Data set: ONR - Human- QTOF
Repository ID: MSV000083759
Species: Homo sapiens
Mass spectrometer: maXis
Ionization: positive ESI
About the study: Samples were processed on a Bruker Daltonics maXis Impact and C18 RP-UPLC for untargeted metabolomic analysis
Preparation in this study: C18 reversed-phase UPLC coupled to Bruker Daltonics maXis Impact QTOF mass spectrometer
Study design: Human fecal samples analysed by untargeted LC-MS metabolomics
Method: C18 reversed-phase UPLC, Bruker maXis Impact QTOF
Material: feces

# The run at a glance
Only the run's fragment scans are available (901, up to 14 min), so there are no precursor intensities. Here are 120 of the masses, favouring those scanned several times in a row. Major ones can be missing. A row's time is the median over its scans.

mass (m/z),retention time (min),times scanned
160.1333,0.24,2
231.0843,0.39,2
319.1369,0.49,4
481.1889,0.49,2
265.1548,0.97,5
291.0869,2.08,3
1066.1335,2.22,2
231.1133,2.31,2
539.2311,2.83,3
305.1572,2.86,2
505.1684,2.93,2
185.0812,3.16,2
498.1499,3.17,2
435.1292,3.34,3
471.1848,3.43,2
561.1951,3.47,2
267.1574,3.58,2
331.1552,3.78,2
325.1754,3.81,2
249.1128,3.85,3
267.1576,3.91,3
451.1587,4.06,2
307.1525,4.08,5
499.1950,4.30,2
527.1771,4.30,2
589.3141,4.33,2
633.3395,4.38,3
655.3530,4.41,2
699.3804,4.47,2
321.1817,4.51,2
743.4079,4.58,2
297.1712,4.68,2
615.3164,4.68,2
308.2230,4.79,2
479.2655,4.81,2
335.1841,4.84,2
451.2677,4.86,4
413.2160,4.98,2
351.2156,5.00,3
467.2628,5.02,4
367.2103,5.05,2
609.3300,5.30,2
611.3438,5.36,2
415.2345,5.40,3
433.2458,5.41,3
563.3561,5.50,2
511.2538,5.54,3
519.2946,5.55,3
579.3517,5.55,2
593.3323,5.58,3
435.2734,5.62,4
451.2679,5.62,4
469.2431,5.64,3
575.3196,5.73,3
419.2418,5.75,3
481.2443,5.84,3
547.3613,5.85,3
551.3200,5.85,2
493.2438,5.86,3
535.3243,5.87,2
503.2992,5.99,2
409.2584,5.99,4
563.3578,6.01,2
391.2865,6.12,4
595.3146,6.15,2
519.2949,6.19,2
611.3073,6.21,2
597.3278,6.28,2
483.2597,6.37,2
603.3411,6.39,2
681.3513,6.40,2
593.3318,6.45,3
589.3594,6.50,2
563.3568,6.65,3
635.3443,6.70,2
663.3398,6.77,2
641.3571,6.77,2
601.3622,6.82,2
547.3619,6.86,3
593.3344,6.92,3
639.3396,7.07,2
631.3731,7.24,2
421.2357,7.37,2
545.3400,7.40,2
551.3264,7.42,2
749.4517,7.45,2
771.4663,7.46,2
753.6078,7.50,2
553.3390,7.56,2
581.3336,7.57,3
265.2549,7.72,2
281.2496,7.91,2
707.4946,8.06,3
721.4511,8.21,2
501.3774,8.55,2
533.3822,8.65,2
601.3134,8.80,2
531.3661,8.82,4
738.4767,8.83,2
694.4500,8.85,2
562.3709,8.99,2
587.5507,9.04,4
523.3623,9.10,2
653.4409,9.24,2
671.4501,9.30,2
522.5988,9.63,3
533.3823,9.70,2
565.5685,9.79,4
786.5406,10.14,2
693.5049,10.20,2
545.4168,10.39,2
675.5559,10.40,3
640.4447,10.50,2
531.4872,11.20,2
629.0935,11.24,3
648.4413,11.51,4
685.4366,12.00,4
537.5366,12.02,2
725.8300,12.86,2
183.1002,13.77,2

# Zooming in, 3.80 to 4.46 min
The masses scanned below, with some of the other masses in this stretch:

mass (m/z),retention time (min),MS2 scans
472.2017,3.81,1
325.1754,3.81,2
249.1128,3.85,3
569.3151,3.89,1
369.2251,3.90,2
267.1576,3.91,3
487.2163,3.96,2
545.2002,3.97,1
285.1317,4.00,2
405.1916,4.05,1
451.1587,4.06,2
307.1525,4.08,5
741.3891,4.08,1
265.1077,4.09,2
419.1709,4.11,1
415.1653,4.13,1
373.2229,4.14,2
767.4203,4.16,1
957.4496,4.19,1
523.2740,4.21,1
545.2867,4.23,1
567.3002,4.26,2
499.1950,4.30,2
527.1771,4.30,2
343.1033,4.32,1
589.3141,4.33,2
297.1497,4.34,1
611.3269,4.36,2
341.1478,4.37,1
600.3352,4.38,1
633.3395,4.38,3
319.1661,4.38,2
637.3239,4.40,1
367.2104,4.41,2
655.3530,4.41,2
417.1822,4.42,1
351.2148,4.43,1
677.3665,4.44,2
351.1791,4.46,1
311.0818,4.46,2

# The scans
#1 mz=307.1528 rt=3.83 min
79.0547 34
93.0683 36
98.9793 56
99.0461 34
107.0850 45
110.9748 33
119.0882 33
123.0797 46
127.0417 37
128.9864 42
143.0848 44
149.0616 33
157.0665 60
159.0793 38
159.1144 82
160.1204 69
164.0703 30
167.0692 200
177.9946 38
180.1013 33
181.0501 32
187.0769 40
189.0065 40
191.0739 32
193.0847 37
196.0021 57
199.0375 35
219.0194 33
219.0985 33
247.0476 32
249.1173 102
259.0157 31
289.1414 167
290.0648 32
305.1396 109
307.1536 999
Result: Tentative composition C15H24NaO5+.
Peak assignments:
m/z 307.1536 C15H24NaO5+ precursor
m/z 289.1414 C15H22NaO4+ (loss of H2O)
m/z 219.0985 C11H16NaO3+ (loss of C4H8O2)
m/z 187.0769 C12H11O2+
m/z 159.0793 C9H12NaO+ (loss of C6H12O4)
m/z 157.0665 C11H9O+
m/z 149.0616 C9H9O2+
m/z 99.0461 C5H7O2+
m/z 79.0547 C6H7+

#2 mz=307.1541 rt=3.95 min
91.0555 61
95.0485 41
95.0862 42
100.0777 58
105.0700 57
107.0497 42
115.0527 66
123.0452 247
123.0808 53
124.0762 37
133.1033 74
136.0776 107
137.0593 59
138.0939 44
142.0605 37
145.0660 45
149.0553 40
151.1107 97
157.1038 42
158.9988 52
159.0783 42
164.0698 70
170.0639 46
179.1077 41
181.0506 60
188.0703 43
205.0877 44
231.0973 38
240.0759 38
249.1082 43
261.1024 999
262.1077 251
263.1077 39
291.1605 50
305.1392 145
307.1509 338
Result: Tentative composition C15H24NaO5+. A better scan would help confirm this. Some main peaks are unassigned, so the spectrum may be mixed.

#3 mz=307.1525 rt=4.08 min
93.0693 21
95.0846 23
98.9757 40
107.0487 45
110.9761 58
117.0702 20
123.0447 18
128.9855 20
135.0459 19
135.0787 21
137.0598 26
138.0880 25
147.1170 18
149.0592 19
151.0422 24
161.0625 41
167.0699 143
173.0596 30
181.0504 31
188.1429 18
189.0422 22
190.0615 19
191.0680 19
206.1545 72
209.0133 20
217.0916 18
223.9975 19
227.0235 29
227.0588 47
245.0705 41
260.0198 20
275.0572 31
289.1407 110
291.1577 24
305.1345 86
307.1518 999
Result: Tentative composition C15H24NaO5+. A better scan would help confirm this.
Peak assignments:
m/z 307.1518 C15H24NaO5+ precursor
m/z 289.1407 C15H22NaO4+ (loss of H2O)
m/z 191.0680 C9H12NaO3+ (loss of C6H12O2)
m/z 181.0504 C9H9O4+
m/z 173.0596 C9H10NaO2+ (loss of C6H14O3)
m/z 161.0625 C10H9O2+
m/z 135.0787 C7H12NaO+ (loss of C8H12O4)
m/z 135.0459 C8H7O2+
m/z 123.0447 C7H7O2+ (loss of C8H17NaO3)
m/z 117.0702 C9H9+

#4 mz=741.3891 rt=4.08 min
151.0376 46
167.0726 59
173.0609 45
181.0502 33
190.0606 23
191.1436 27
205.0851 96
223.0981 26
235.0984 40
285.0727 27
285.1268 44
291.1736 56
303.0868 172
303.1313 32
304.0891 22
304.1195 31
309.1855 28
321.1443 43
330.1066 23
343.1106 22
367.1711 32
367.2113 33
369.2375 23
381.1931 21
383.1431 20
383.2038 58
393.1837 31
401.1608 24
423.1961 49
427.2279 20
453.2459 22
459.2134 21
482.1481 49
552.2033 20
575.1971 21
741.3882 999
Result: Formula: undetermined. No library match.

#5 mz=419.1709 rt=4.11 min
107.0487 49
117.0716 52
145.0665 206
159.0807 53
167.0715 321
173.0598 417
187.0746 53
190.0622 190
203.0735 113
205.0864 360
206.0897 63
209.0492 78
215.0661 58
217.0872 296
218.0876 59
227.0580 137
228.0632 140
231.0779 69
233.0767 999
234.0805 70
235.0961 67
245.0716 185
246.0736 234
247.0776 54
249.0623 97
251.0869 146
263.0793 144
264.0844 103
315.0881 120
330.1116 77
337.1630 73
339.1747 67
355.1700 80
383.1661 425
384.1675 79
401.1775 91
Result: [M+H]+ of C22H26O8; best candidate, uncertain: syringaresinol, COc1cc(C2OCC3C(c4cc(OC)c(O)c(OC)c4)OCC23)cc(OC)c1O.
Possible structures for C22H26O8 [M+H]+ (probability):
syringaresinol, COc1cc(C2OCC3C(c4cc(OC)c(O)c(OC)c4)OCC23)cc(OC)c1O: 0.67
COc1cc(O)cc(OC)c1C1OCC2C(c3c(OC)cc(O)cc3OC)OCC12: 0.05
not listed: 0.28
Peak assignments:
m/z 337.1630 C18H25O6+ (loss of C4H2O2)
m/z 315.0881 C17H15O6+ (loss of C5H12O2)
m/z 263.0793 C10H15O8+ (loss of C12H12)
m/z 249.0623 C9H13O8+ (loss of C13H14)
m/z 235.0961 C13H15O4+ (loss of C9H12O4)
m/z 227.0580 C10H11O6+ (loss of C12H16O2)
m/z 217.0872 C13H13O3+
m/z 205.0864 C12H13O3+
m/z 203.0735 C12H11O3+
m/z 187.0746 C12H11O2+
m/z 173.0598 C11H9O2+
m/z 167.0715 C9H11O3+
m/z 159.0807 C11H11O+
m/z 145.0665 C10H9O+
m/z 117.0716 C9H9+
m/z 107.0487 C7H7O+

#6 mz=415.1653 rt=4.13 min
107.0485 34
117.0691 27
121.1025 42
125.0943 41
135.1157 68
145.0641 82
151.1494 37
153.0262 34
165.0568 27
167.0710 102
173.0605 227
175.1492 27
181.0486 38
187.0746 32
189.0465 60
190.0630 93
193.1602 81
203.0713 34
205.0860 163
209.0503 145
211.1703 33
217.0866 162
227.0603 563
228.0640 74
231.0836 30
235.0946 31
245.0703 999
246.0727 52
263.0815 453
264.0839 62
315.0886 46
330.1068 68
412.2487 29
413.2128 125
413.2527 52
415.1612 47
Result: Likely metal adduct ion.

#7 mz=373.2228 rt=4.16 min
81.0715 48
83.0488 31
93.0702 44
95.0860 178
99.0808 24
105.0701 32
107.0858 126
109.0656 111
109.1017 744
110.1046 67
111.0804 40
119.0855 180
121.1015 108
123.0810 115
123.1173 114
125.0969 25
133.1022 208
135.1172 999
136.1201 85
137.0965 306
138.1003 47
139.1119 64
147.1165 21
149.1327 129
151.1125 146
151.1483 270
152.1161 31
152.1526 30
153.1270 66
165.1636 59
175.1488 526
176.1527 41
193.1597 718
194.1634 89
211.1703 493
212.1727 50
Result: Ion C19H33O7+, likely [M+H]+ of C19H32O7; structure open.
Possible structures for C19H32O7 [M+H]+ (probability):
CC1=CC(=O)CC(C)(C)C1CCC(C)OC1OC(CO)C(O)C(O)C1O: 0.12
not listed: 0.88
Peak assignments:
m/z 211.1703 C13H23O2+ (loss of C6H10O5)
m/z 193.1597 C13H21O+ (loss of C6H12O6)
m/z 175.1488 C13H19+ (loss of C6H14O7)
m/z 165.1636 C12H21+
m/z 153.1270 C10H17O+
m/z 151.1483 C11H19+
m/z 151.1125 C10H15O+
m/z 149.1327 C11H17+
m/z 139.1119 C9H15O+
m/z 137.0965 C9H13O+
m/z 135.1172 C10H15+
m/z 133.1022 C10H13+
m/z 123.1173 C9H15+
m/z 123.0810 C8H11O+
m/z 121.1015 C9H13+
m/z 119.0855 C9H11+
m/z 111.0804 C7H11O+
m/z 109.1017 C8H13+
m/z 109.0656 C7H9O+
m/z 107.0858 C8H11+
m/z 95.0860 C7H11+
m/z 93.0702 C7H9+
m/z 81.0715 C6H9+

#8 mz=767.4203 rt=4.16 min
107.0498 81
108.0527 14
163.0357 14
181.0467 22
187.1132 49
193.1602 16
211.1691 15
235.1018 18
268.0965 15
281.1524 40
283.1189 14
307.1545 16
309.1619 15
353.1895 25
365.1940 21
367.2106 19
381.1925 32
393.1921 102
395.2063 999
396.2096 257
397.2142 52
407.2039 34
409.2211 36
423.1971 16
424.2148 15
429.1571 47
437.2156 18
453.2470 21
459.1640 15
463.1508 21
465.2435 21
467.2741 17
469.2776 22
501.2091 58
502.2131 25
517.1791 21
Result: Comes out with scan 7, and together they fit one molecule, C19H32O7, as [M+H]+ there and [2M+Na]+ here. Tentatively Megastigm-5-en-4-one 9-glucoside, CC1=C(CCC(C)OC2OC(CO)C(O)C(O)C2O)C(C)(C)CCC1=O or a related isomer (C19H32O7, [2M+Na]+). Another ion of the same compound would help confirm this.
Peak assignments:
m/z 429.1571 C14H30NaO13+
m/z 187.1132 C13H15O+
m/z 107.0498 C7H7O+

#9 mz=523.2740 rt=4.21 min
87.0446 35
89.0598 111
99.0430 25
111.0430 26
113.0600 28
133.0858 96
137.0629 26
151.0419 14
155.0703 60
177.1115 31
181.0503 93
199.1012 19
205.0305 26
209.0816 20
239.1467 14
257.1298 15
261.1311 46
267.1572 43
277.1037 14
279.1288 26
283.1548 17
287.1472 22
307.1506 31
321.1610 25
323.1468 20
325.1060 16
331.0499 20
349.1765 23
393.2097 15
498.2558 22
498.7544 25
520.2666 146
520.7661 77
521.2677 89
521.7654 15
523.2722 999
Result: Small ions: 89.0598 C4H9O2+, 87.0446 C4H7O2+. Commonly read as 89.0598 (polyethylene glycol unit), though other structures fit. Formula: undetermined. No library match.

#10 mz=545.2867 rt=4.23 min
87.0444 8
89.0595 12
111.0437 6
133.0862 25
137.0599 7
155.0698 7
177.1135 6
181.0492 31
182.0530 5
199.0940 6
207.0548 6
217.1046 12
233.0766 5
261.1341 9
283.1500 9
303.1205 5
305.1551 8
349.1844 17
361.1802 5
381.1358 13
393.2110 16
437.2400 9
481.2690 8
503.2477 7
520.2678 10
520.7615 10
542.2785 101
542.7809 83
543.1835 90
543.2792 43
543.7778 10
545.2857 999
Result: Small ions: 89.0595 C4H9O2+, 87.0444 C4H7O2+. Formula: undetermined. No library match.

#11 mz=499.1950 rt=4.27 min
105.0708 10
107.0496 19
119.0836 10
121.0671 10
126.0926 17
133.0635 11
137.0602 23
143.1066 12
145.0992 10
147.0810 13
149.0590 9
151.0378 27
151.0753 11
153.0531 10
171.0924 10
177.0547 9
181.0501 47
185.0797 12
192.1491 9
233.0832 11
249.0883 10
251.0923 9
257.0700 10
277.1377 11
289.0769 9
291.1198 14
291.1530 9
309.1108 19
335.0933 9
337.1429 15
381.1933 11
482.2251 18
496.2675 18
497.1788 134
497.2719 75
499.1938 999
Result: Tentative composition C25H32NaO9+.

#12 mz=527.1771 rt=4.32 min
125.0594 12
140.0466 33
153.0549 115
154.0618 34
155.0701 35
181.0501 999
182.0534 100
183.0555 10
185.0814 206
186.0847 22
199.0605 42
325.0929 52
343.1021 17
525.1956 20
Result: Tentatively COc1cc(C(=O)OCC2OC(Oc3cc(OC)c(OC)c(OC)c3)C(O)C(O)C2O)cc(OC)c1O or a related isomer (C24H30O13, [M+H]+). Likely class: Tannins.
Possible structures for C24H30O13 [M+H]+ (probability):
COc1cc(C(=O)OCC2OC(Oc3cc(OC)c(OC)c(OC)c3)C(O)C(O)C2O)cc(OC)c1O: 0.12
COc1cc(OC)c(OC2OC(COC(=O)c3cc(OC)c(O)c(OC)c3)C(O)C(O)C2O)c(OC)c1 (in silico): 0.04
not listed: 0.84
Peak assignments:
m/z 325.0929 C15H17O8+
m/z 199.0605 C9H11O5+
m/z 185.0814 C9H13O4+
m/z 181.0501 C9H9O4+
m/z 153.0549 C8H9O3+

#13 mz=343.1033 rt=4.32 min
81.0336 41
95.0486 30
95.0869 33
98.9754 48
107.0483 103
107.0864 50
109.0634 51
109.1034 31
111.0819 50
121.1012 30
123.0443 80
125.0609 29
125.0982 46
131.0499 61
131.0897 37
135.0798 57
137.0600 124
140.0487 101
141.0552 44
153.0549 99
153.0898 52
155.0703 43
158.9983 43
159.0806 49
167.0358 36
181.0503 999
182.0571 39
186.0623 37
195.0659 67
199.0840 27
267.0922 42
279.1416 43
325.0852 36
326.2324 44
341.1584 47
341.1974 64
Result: Ion C15H19O9+, likely [M+H]+ of C15H18O9; structure open.
Peak assignments:
m/z 195.0659 C10H11O4+ (loss of C5H8O5)
m/z 181.0503 C9H9O4+ (loss of C6H10O5)
m/z 159.0806 C11H11O+ (loss of C4H8O8)
m/z 155.0703 C8H11O3+ (loss of C7H8O6)
m/z 153.0549 C8H9O3+ (loss of C7H10O6)
m/z 141.0552 C7H9O3+
m/z 137.0600 C8H9O2+
m/z 135.0798 C9H11O+
m/z 131.0499 C9H7O+
m/z 125.0982 C8H13O+
m/z 123.0443 C7H7O2+
m/z 111.0819 C7H11O+
m/z 107.0864 C8H11+
m/z 107.0483 C7H7O+
m/z 81.0336 C5H5O+

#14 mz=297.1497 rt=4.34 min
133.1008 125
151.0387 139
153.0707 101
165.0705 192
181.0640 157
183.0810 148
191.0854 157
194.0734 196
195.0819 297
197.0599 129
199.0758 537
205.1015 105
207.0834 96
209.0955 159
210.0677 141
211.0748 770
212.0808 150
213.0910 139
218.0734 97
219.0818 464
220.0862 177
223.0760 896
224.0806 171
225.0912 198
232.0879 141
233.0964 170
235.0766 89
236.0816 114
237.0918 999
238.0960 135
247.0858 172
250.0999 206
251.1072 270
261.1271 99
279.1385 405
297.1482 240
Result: Ion C19H21O3+, likely [M+H]+ of C19H20O3; structure open.
Peak assignments:
m/z 297.1482 C19H21O3+ precursor
m/z 279.1385 C19H19O2+ (loss of H2O)
m/z 261.1271 C19H17O+ (loss of 2 H2O)
m/z 251.1072 C17H15O2+ (loss of C2H6O)
m/z 237.0918 C16H13O2+ (loss of C3H8O)
m/z 235.0766 C16H11O2+
m/z 233.0964 C17H13O+
m/z 225.0912 C15H13O2+ (loss of C4H8O)
m/z 223.0760 C15H11O2+ (loss of C4H10O)
m/z 219.0818 C16H11O+
m/z 213.0910 C14H13O2+ (loss of C5H8O)
m/z 211.0748 C14H11O2+ (loss of C5H10O)
m/z 209.0955 C15H13O+ (loss of C4H8O2)
m/z 207.0834 C15H11O+ (loss of C4H10O2)
m/z 205.1015 C16H13+ (loss of C3H8O3)
m/z 199.0758 C13H11O2+ (loss of C6H10O)
m/z 197.0599 C13H9O2+ (loss of C6H12O)
m/z 195.0819 C14H11O+ (loss of C5H10O2)
m/z 191.0854 C15H11+ (loss of C4H10O3)
m/z 183.0810 C13H11O+ (loss of C6H10O2)
m/z 181.0640 C13H9O+ (loss of C6H12O2)
m/z 165.0705 C13H9+ (loss of C6H12O3)
m/z 153.0707 C12H9+ (loss of C7H12O3)
m/z 151.0387 C8H7O3+ (loss of C11H14)
m/z 133.1008 C10H13+ (loss of C9H8O3)

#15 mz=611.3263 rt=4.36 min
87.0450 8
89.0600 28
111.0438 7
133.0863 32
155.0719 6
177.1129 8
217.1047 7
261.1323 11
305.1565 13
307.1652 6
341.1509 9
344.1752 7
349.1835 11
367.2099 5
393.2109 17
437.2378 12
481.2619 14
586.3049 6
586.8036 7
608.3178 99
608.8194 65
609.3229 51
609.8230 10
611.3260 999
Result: Small ions: 89.0600 C4H9O2+, 87.0450 C4H7O2+. Commonly read as 89.0600 (polyethylene glycol unit), though other structures fit. Formula: undetermined. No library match.

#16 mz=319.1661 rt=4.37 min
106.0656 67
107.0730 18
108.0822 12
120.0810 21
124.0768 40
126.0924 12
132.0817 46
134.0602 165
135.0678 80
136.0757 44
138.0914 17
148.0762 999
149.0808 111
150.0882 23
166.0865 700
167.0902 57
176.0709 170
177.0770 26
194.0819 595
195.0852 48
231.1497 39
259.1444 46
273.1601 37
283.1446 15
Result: Ion C17H23N2O4+, likely [M+H]+ of C17H22N2O4; structure open.
Peak assignments:
m/z 259.1444 C15H19N2O2+ (loss of C2H4O2)
m/z 194.0819 C10H12NO3+ (loss of C7H11NO)
m/z 176.0709 C10H10NO2+ (loss of C7H13NO2)
m/z 166.0865 C9H12NO2+ (loss of C8H11NO2)
m/z 148.0762 C9H10NO+ (loss of C8H13NO3)
m/z 136.0757 C8H10NO+ (loss of C9H13NO3)
m/z 134.0602 C8H8NO+ (loss of C9H15NO3)
m/z 132.0817 C9H10N+ (loss of C8H13NO4)
m/z 124.0768 C7H10NO+ (loss of C10H13NO3)
m/z 106.0656 C7H8N+

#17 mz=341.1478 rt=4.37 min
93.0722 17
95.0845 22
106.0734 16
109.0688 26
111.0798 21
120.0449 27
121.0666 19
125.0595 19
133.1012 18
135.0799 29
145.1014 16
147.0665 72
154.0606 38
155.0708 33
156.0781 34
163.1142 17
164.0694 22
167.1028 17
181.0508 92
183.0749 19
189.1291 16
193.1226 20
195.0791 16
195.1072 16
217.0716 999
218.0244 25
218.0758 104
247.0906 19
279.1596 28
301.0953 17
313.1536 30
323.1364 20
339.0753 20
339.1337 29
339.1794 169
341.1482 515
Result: Appears at about the same time as scan 16, and together they fit one molecule, C17H22N2O4, as [M+H]+ there and [M+Na]+ here. The ion is then C17H22N2NaO4+.
Peak assignments:
m/z 341.1482 C17H22N2NaO4+ precursor
m/z 181.0508 C9H9O4+ (loss of C8H13N2Na)
m/z 147.0665 C6H11O4+ (loss of C11H11N2Na)

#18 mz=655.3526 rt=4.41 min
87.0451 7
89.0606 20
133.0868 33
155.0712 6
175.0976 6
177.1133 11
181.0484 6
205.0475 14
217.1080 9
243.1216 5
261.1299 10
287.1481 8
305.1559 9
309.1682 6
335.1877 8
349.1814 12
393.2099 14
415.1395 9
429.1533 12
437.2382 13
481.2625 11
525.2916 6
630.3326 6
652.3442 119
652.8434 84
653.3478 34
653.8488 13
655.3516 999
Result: Small ions: 89.0606 C4H9O2+, 87.0451 C4H7O2+. Commonly read as 89.0606 (polyethylene glycol unit), though other structures fit. Formula: undetermined. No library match.

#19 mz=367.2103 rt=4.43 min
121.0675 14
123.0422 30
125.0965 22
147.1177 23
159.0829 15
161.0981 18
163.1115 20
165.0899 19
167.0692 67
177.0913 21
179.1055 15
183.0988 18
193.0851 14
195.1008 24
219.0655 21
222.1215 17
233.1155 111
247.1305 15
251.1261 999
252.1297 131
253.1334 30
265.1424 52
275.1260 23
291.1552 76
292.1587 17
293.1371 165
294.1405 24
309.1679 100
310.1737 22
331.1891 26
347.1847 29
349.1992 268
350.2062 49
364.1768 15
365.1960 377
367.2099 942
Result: Ion C18H32NaO6+, likely [M+Na]+ of C18H32O6; structure open.
Peak assignments:
m/z 367.2099 C18H32NaO6+ precursor
m/z 349.1992 C18H30NaO5+ (loss of H2O)
m/z 293.1371 C14H22NaO5+ (loss of C4H10O)
m/z 291.1552 C15H24NaO4+ (loss of C3H8O2)
m/z 251.1261 C12H20NaO4+ (loss of C6H12O2)
m/z 233.1155 C12H18NaO3+ (loss of C6H14O3)
m/z 167.0692 C7H12NaO3+

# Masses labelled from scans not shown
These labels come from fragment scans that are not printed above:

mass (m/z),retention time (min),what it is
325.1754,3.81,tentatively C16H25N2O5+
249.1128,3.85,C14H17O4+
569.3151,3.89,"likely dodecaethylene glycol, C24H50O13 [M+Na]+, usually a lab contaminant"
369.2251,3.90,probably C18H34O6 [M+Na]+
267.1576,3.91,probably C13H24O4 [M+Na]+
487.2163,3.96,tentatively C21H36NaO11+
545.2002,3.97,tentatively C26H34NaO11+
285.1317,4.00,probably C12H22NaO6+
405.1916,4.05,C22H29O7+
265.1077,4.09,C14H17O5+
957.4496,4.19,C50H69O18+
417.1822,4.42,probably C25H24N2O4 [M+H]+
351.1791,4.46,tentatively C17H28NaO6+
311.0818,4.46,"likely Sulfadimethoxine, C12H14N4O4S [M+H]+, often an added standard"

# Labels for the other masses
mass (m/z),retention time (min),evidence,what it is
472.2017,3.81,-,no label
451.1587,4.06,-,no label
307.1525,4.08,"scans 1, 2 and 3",tentatively C15H24NaO5+
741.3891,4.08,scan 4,no label
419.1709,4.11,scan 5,"tentatively syringaresinol, C22H26O8 [M+H]+"
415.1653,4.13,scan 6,probably a metal adduct ion
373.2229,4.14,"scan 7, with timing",probably [M+H]+ of the molecule that gives 767.4203 (tentatively Megastigm-5-en-4-one 9-glucoside or an isomer)
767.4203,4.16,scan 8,"tentatively Megastigm-5-en-4-one 9-glucoside or an isomer, C19H32O7 [2M+Na]+"
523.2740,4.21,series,"likely an ethoxylated polymer, one of a series 44.026 Da apart in neutral mass"
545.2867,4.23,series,"likely an ethoxylated polymer, one of a series 44.026 Da apart in neutral mass"
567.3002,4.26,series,"likely an ethoxylated polymer, one of a series 44.026 Da apart in neutral mass"
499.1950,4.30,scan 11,tentatively C25H32NaO9+
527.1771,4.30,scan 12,"tentatively COc1cc(C(=O)OCC2OC(Oc3cc(OC)c(OC)c(OC)c3)C(O)C(O)C2O)cc(OC)c1O or an isomer, C24H30O13 [M+H]+"
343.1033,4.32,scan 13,probably C15H18O9 [M+H]+
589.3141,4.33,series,"likely an ethoxylated polymer, one of a series 44.026 Da apart in neutral mass"
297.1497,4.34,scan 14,probably C19H20O3 [M+H]+
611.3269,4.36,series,"likely an ethoxylated polymer, one of a series 44.026 Da apart in neutral mass"
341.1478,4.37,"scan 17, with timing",probably [M+Na]+ of the molecule that gives 319.1661 (C17H22N2O4)
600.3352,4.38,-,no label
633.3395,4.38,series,"likely an ethoxylated polymer, one of a series 44.026 Da apart in neutral mass"
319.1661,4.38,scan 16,probably C17H22N2O4 [M+H]+
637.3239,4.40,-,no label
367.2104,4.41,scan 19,probably C18H32O6 [M+Na]+
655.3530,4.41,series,"likely an ethoxylated polymer, one of a series 44.026 Da apart in neutral mass"
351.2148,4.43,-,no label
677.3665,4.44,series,"likely an ethoxylated polymer, one of a series 44.026 Da apart in neutral mass"

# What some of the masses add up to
- At 4.16 min, 2 masses probably come from one molecule, tentatively Megastigm-5-en-4-one 9-glucoside or an isomer (C19H32O7): 767.4203 [2M+Na]+ and 373.2229 [M+H]+.
- At 4.38 min, 2 masses probably come from one molecule, C17H22N2O4: 319.1661 [M+H]+ and 341.1478 [M+Na]+.